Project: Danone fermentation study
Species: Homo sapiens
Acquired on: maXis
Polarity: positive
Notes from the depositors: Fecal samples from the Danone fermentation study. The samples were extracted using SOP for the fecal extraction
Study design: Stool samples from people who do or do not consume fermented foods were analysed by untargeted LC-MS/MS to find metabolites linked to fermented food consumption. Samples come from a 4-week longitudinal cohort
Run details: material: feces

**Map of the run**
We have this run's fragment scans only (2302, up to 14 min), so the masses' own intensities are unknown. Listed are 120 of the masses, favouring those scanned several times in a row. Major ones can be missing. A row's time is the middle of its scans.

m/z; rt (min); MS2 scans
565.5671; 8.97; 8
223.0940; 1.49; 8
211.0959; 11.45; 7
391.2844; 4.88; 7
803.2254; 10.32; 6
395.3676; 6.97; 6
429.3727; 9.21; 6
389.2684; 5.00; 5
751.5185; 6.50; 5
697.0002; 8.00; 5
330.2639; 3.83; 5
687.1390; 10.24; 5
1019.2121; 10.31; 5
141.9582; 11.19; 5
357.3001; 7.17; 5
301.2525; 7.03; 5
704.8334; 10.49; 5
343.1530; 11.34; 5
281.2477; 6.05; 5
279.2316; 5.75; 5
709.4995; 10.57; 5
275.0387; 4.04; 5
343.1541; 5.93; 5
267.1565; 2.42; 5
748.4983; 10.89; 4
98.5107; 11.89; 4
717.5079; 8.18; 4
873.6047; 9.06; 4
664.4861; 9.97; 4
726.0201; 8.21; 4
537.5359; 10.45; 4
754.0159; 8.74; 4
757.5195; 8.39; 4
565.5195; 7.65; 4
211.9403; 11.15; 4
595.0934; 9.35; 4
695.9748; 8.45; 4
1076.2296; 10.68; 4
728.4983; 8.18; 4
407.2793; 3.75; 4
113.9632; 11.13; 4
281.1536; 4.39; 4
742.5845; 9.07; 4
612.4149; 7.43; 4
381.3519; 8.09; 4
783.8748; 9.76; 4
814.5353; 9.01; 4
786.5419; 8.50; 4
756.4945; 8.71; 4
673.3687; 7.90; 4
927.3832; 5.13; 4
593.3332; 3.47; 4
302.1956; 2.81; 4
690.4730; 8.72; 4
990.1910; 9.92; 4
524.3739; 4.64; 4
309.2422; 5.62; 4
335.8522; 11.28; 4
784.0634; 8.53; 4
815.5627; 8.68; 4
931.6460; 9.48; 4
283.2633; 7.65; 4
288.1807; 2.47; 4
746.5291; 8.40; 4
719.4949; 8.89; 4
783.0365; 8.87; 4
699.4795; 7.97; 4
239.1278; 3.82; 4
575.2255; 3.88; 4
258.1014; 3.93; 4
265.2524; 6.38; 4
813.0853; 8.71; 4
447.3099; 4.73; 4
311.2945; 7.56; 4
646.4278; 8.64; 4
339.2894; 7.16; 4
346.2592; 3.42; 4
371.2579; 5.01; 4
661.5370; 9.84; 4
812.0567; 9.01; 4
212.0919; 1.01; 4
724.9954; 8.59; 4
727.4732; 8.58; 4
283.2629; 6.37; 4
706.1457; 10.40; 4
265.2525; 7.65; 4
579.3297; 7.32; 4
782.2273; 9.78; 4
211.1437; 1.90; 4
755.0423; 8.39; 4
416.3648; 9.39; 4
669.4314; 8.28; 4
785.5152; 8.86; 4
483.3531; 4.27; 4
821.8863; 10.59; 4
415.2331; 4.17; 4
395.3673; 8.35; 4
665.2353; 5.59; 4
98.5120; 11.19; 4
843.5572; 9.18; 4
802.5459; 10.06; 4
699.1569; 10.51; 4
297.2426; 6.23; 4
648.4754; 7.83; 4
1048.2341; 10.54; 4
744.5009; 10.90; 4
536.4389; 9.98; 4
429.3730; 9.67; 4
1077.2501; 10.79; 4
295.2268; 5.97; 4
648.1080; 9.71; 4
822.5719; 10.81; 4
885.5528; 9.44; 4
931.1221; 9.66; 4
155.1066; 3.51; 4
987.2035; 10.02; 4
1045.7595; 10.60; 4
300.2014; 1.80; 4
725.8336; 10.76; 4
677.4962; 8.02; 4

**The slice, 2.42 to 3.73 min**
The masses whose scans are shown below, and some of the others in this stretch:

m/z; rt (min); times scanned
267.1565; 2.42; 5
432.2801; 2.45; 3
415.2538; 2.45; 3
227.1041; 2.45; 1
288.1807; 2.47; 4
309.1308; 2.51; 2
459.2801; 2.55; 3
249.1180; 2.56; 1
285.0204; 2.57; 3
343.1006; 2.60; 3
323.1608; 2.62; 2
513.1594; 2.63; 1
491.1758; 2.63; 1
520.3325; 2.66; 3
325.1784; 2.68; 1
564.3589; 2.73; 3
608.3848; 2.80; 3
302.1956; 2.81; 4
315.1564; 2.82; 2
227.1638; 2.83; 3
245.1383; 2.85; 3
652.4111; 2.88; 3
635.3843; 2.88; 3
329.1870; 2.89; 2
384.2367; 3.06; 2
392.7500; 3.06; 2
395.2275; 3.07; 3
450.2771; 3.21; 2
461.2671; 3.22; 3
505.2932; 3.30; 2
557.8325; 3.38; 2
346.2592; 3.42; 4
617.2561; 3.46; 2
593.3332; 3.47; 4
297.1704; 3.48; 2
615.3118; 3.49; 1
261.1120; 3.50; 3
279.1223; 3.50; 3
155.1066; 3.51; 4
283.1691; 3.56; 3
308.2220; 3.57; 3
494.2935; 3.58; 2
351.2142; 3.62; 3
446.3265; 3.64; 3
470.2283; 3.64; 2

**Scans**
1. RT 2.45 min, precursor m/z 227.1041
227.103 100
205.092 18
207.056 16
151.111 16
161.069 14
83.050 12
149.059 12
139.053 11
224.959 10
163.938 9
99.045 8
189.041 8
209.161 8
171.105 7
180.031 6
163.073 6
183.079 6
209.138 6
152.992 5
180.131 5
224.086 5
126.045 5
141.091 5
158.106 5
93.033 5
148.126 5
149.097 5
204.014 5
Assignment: By mass alone: 141.091 C8H13O2+, 99.045 C5H7O2+, 83.050 C5H7O+. No confident formula. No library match.

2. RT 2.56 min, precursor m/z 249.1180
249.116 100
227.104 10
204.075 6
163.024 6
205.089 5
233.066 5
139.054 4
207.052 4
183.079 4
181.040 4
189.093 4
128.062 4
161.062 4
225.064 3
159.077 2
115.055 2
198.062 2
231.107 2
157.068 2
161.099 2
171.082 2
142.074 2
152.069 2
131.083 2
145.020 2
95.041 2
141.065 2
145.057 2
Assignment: Precursor loses H2O to 231.107. By mass alone: 141.065 C6H9N2O2+. No confident formula. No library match.

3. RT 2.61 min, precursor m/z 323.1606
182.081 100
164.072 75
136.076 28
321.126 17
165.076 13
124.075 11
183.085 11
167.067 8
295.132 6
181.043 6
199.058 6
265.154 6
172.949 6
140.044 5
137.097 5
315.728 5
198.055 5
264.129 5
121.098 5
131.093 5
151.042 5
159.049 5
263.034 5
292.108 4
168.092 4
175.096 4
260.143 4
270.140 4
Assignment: Ion C16H23N2O5+, likely [M+H]+ of C16H22N2O5; structure open. This scan alone may not settle the call. (p = 0.70).
Peak assignments:
- 124.075 C7H10NO+
- 136.076 C8H10NO+
- 137.097 C9H13O+
- 175.096 C8H15O4+
- 182.081 C9H12NO3+
- 265.154 C14H21N2O3+

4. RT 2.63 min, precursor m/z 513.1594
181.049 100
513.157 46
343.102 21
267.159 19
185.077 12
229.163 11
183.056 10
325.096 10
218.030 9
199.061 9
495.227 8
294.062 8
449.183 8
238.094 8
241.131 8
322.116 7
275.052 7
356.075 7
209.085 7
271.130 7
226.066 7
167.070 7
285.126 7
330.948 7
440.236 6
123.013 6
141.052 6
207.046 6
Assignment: Best ion formula, uncertain: C23H29O13+. This scan alone may not settle the call. (p = 0.81).
Peak assignments:
- 167.070 C9H11O3+
- 181.049 C9H9O4+
- 267.159 C15H23O4+
- 285.126 C21H17O+
- 343.102 C15H19O9+
- 513.157 precursor
Structure candidates for C23H28O13 [M+H]+, most likely first:
- COc1cc(O)cc(OC)c1OC1OC(COC(=O)c2c(OC)cc(O)cc2OC)C(O)C(O)C1O, p=0.14
- COc1cc(C(=O)OCC2OC(Oc3cc(O)c(OC)c(OC)c3)C(O)C(O)C2O)cc(OC)c1O, p=0.12
- COc1cc(C(=O)OCC2OC(Oc3c(OC)cc(O)cc3OC)C(O)C(O)C2O)cc(OC)c1O, p=0.05
- not listed, p=0.69

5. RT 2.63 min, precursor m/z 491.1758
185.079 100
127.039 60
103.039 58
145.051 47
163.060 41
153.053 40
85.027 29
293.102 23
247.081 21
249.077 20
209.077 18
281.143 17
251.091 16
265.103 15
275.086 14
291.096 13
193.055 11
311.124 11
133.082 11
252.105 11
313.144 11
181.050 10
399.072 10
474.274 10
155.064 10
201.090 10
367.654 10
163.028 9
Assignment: Best ion formula, uncertain: C21H31O13+. This scan alone may not settle the call.

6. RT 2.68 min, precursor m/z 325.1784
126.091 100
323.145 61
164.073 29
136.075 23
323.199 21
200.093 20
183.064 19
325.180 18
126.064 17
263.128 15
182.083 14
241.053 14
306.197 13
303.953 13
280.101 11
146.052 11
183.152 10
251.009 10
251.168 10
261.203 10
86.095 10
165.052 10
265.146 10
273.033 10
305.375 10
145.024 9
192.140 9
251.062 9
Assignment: By mass alone: 136.075 C8H10NO+. Commonly read as 136.075 (tyrosine immonium), though other structures fit. No confident formula. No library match.

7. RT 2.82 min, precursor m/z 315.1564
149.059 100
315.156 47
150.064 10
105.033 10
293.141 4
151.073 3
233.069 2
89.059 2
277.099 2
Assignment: No confident formula. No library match.

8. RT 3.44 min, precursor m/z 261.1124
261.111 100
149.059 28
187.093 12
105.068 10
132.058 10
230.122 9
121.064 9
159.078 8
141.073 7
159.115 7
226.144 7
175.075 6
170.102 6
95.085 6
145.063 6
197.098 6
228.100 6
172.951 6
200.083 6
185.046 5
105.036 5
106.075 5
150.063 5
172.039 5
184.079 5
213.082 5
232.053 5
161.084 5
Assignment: Best ion formula, uncertain: C15H17O4+.

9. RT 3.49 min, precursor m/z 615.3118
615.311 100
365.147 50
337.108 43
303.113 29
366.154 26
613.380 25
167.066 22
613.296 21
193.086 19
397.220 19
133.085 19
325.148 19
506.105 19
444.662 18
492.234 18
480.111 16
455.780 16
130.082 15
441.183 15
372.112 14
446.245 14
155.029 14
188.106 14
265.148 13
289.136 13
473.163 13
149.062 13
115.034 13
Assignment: Best ion formula, uncertain: C33H44N4NaO6+. This scan alone may not settle the call. (p = 0.74).
Peak assignments:
- 155.029 C2H7N2O6+
- 167.066 C4H11N2O5+
- 193.086 C11H13O3+
- 289.136 C10H22N2NaO6+
- 337.108 C21H13N4O+
- 397.220 C20H30N4NaO3+
- 615.311 precursor
Structure candidates for C33H44N4O6 [M+Na]+, most likely first:
- Urobilinogen, CCC1=C(C)C(Cc2[nH]c(Cc3[nH]c(CC4NC(=O)C(C)=C4CC)c(C)c3CCC(=O)O)c(CCC(=O)O)c2C)NC1=O, p=0.30
- not listed, p=0.70

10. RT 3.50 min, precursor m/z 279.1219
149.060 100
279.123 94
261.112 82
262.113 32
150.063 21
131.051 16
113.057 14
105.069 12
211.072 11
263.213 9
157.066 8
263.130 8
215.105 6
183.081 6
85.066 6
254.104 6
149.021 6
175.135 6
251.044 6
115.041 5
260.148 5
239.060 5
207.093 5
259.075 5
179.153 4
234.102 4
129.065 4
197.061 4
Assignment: The ion is C15H19O5+. This scan alone may not settle the call. (p = 0.97).
Peak assignments:
- 105.069 C8H9+
- 149.060 C9H9O2+
- 183.081 C13H11O+
- 215.105 C14H15O2+
- 261.112 C15H17O4+
- 279.123 precursor

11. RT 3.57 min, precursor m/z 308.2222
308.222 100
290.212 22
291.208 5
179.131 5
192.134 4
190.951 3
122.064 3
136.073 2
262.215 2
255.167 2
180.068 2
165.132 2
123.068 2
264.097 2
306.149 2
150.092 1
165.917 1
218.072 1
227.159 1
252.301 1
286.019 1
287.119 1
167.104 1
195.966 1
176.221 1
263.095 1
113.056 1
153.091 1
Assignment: Ion C18H30NO3+, likely [M+H]+ of C18H29NO3; structure open. (p = 0.85).
Peak assignments:
- 150.092 C9H12NO+
- 153.091 C9H13O2+
- 262.215 C17H28NO+
- 290.212 C18H28NO2+
- 308.222 precursor
Structure candidates for C18H29NO3 [M+H]+, most likely first:
- O=C(O)CC1(CN2CC3(CCCCC3)CC2=O)CCCCC1, p=0.39
- 1-hydroxy-12-(5-hydroxy-6-methylpyridin-2-yl)dodecan-6-one, Cc1nc(CCCCCCC(=O)CCCCCO)ccc1O, p=0.12
- not listed, p=0.49

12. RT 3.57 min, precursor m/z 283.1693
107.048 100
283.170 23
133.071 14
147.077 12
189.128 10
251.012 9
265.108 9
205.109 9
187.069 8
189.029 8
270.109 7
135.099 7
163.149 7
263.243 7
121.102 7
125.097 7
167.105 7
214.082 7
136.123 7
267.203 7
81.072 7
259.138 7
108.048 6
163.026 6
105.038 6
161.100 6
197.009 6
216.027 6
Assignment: Best ion formula, uncertain: C19H23O2+. This scan alone may not settle the call.

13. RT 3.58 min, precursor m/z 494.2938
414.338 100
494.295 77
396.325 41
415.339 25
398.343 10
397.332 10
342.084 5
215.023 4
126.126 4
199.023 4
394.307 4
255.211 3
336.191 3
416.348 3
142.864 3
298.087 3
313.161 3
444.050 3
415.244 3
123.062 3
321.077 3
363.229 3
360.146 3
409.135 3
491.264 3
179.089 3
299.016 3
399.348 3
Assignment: Best ion formula, uncertain: C27H44NO5S+. This scan alone may not settle the call.

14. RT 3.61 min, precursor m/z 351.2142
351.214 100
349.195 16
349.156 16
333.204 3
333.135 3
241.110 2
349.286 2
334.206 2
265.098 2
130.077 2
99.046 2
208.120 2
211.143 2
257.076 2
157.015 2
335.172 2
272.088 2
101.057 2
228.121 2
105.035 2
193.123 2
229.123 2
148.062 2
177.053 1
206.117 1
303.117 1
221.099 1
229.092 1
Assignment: Best ion formula, uncertain: C20H31O5+. This scan alone may not settle the call.

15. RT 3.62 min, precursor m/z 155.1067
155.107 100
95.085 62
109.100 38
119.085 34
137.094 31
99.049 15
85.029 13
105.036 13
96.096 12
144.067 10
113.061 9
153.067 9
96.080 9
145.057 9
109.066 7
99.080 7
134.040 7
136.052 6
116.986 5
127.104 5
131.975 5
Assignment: The ion is C9H15O2+. This scan alone may not settle the call.

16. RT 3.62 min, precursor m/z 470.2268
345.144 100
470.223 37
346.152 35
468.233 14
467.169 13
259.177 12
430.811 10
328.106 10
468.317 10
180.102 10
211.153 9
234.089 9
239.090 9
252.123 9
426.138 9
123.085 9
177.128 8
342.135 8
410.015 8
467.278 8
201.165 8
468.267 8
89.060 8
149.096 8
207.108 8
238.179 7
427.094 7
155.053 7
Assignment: By mass alone: 149.096 C10H13O+, 89.060 C4H9O2+. No confident formula. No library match.

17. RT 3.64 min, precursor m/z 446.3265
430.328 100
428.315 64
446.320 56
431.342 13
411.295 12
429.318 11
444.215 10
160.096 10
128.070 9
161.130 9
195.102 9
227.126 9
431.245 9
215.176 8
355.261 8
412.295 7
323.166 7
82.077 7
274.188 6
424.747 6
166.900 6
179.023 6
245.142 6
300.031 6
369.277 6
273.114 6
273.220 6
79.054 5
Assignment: Precursor loses H2O to 428.315. By mass alone: 79.054 C6H7+. No confident formula. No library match.

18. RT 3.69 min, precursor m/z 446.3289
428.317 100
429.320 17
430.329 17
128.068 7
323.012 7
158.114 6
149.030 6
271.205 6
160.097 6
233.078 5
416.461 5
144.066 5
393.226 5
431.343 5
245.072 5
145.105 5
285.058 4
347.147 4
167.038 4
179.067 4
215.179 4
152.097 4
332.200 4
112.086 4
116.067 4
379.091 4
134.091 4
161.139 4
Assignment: The ion is C27H44NO4+. This scan alone may not settle the call. (p = 0.97).
Peak assignments:
- 144.066 C6H10NO3+
- 160.097 C7H14NO3+
- 215.179 C16H23+
- 271.205 C19H27O+
- 428.317 C27H42NO3+

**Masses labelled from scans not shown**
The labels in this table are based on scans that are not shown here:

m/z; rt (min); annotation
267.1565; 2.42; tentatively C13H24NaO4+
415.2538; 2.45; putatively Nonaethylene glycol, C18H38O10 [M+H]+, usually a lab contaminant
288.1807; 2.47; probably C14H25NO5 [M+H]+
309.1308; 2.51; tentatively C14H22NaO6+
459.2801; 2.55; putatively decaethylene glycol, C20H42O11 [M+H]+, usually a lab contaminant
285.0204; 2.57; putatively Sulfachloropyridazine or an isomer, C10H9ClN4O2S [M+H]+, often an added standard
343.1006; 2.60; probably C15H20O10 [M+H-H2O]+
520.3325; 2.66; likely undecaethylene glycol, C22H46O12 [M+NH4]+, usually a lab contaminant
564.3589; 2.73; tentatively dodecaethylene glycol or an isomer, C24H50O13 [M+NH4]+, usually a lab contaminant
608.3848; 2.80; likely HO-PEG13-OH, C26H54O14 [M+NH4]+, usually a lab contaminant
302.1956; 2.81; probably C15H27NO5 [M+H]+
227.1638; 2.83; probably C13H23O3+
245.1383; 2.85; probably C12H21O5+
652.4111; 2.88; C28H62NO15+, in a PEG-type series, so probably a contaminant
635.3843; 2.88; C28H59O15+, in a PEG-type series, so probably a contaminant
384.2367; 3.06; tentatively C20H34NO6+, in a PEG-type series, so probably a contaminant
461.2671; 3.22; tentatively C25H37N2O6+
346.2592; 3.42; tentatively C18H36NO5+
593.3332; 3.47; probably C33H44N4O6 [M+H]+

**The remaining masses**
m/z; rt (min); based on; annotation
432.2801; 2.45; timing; probably [M+NH4]+ of the molecule that gives 415.2538 (putatively Nonaethylene glycol), usually a lab contaminant
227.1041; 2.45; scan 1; unknown
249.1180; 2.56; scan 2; unknown
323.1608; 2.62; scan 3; probably C16H22N2O5 [M+H]+
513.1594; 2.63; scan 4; tentatively C23H29O13+
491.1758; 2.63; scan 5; tentatively C21H31O13+
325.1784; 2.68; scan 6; unknown
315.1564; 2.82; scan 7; unknown
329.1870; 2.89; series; probably an ethoxylated polymer, in a series with steps of C2H4O
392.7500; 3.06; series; probably an ethoxylated polymer, in a series with steps of C2H4O
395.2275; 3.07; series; probably an ethoxylated polymer, in a series with steps of C2H4O
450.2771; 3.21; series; probably an ethoxylated polymer, in a series with steps of C2H4O
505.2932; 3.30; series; probably an ethoxylated polymer, in a series with steps of C2H4O
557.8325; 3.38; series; probably an ethoxylated polymer, in a series with steps of C2H4O
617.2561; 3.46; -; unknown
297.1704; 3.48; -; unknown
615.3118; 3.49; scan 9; tentatively C33H44N4NaO6+
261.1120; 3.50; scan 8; tentatively C15H17O4+
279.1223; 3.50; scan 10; probably C15H19O5+
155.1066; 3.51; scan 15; probably C9H15O2+
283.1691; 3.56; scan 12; tentatively C19H23O2+
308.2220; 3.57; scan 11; probably C18H29NO3 [M+H]+
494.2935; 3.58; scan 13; tentatively C27H44NO5S+
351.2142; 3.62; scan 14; tentatively C20H31O5+
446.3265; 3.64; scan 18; probably C27H44NO4+
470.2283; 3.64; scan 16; unknown

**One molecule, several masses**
- At 2.45 min, 2 masses probably come from one molecule, putatively Nonaethylene glycol (C18H38O10), usually a lab contaminant: 415.2538 [M+H]+ and 432.2801 [M+NH4]+.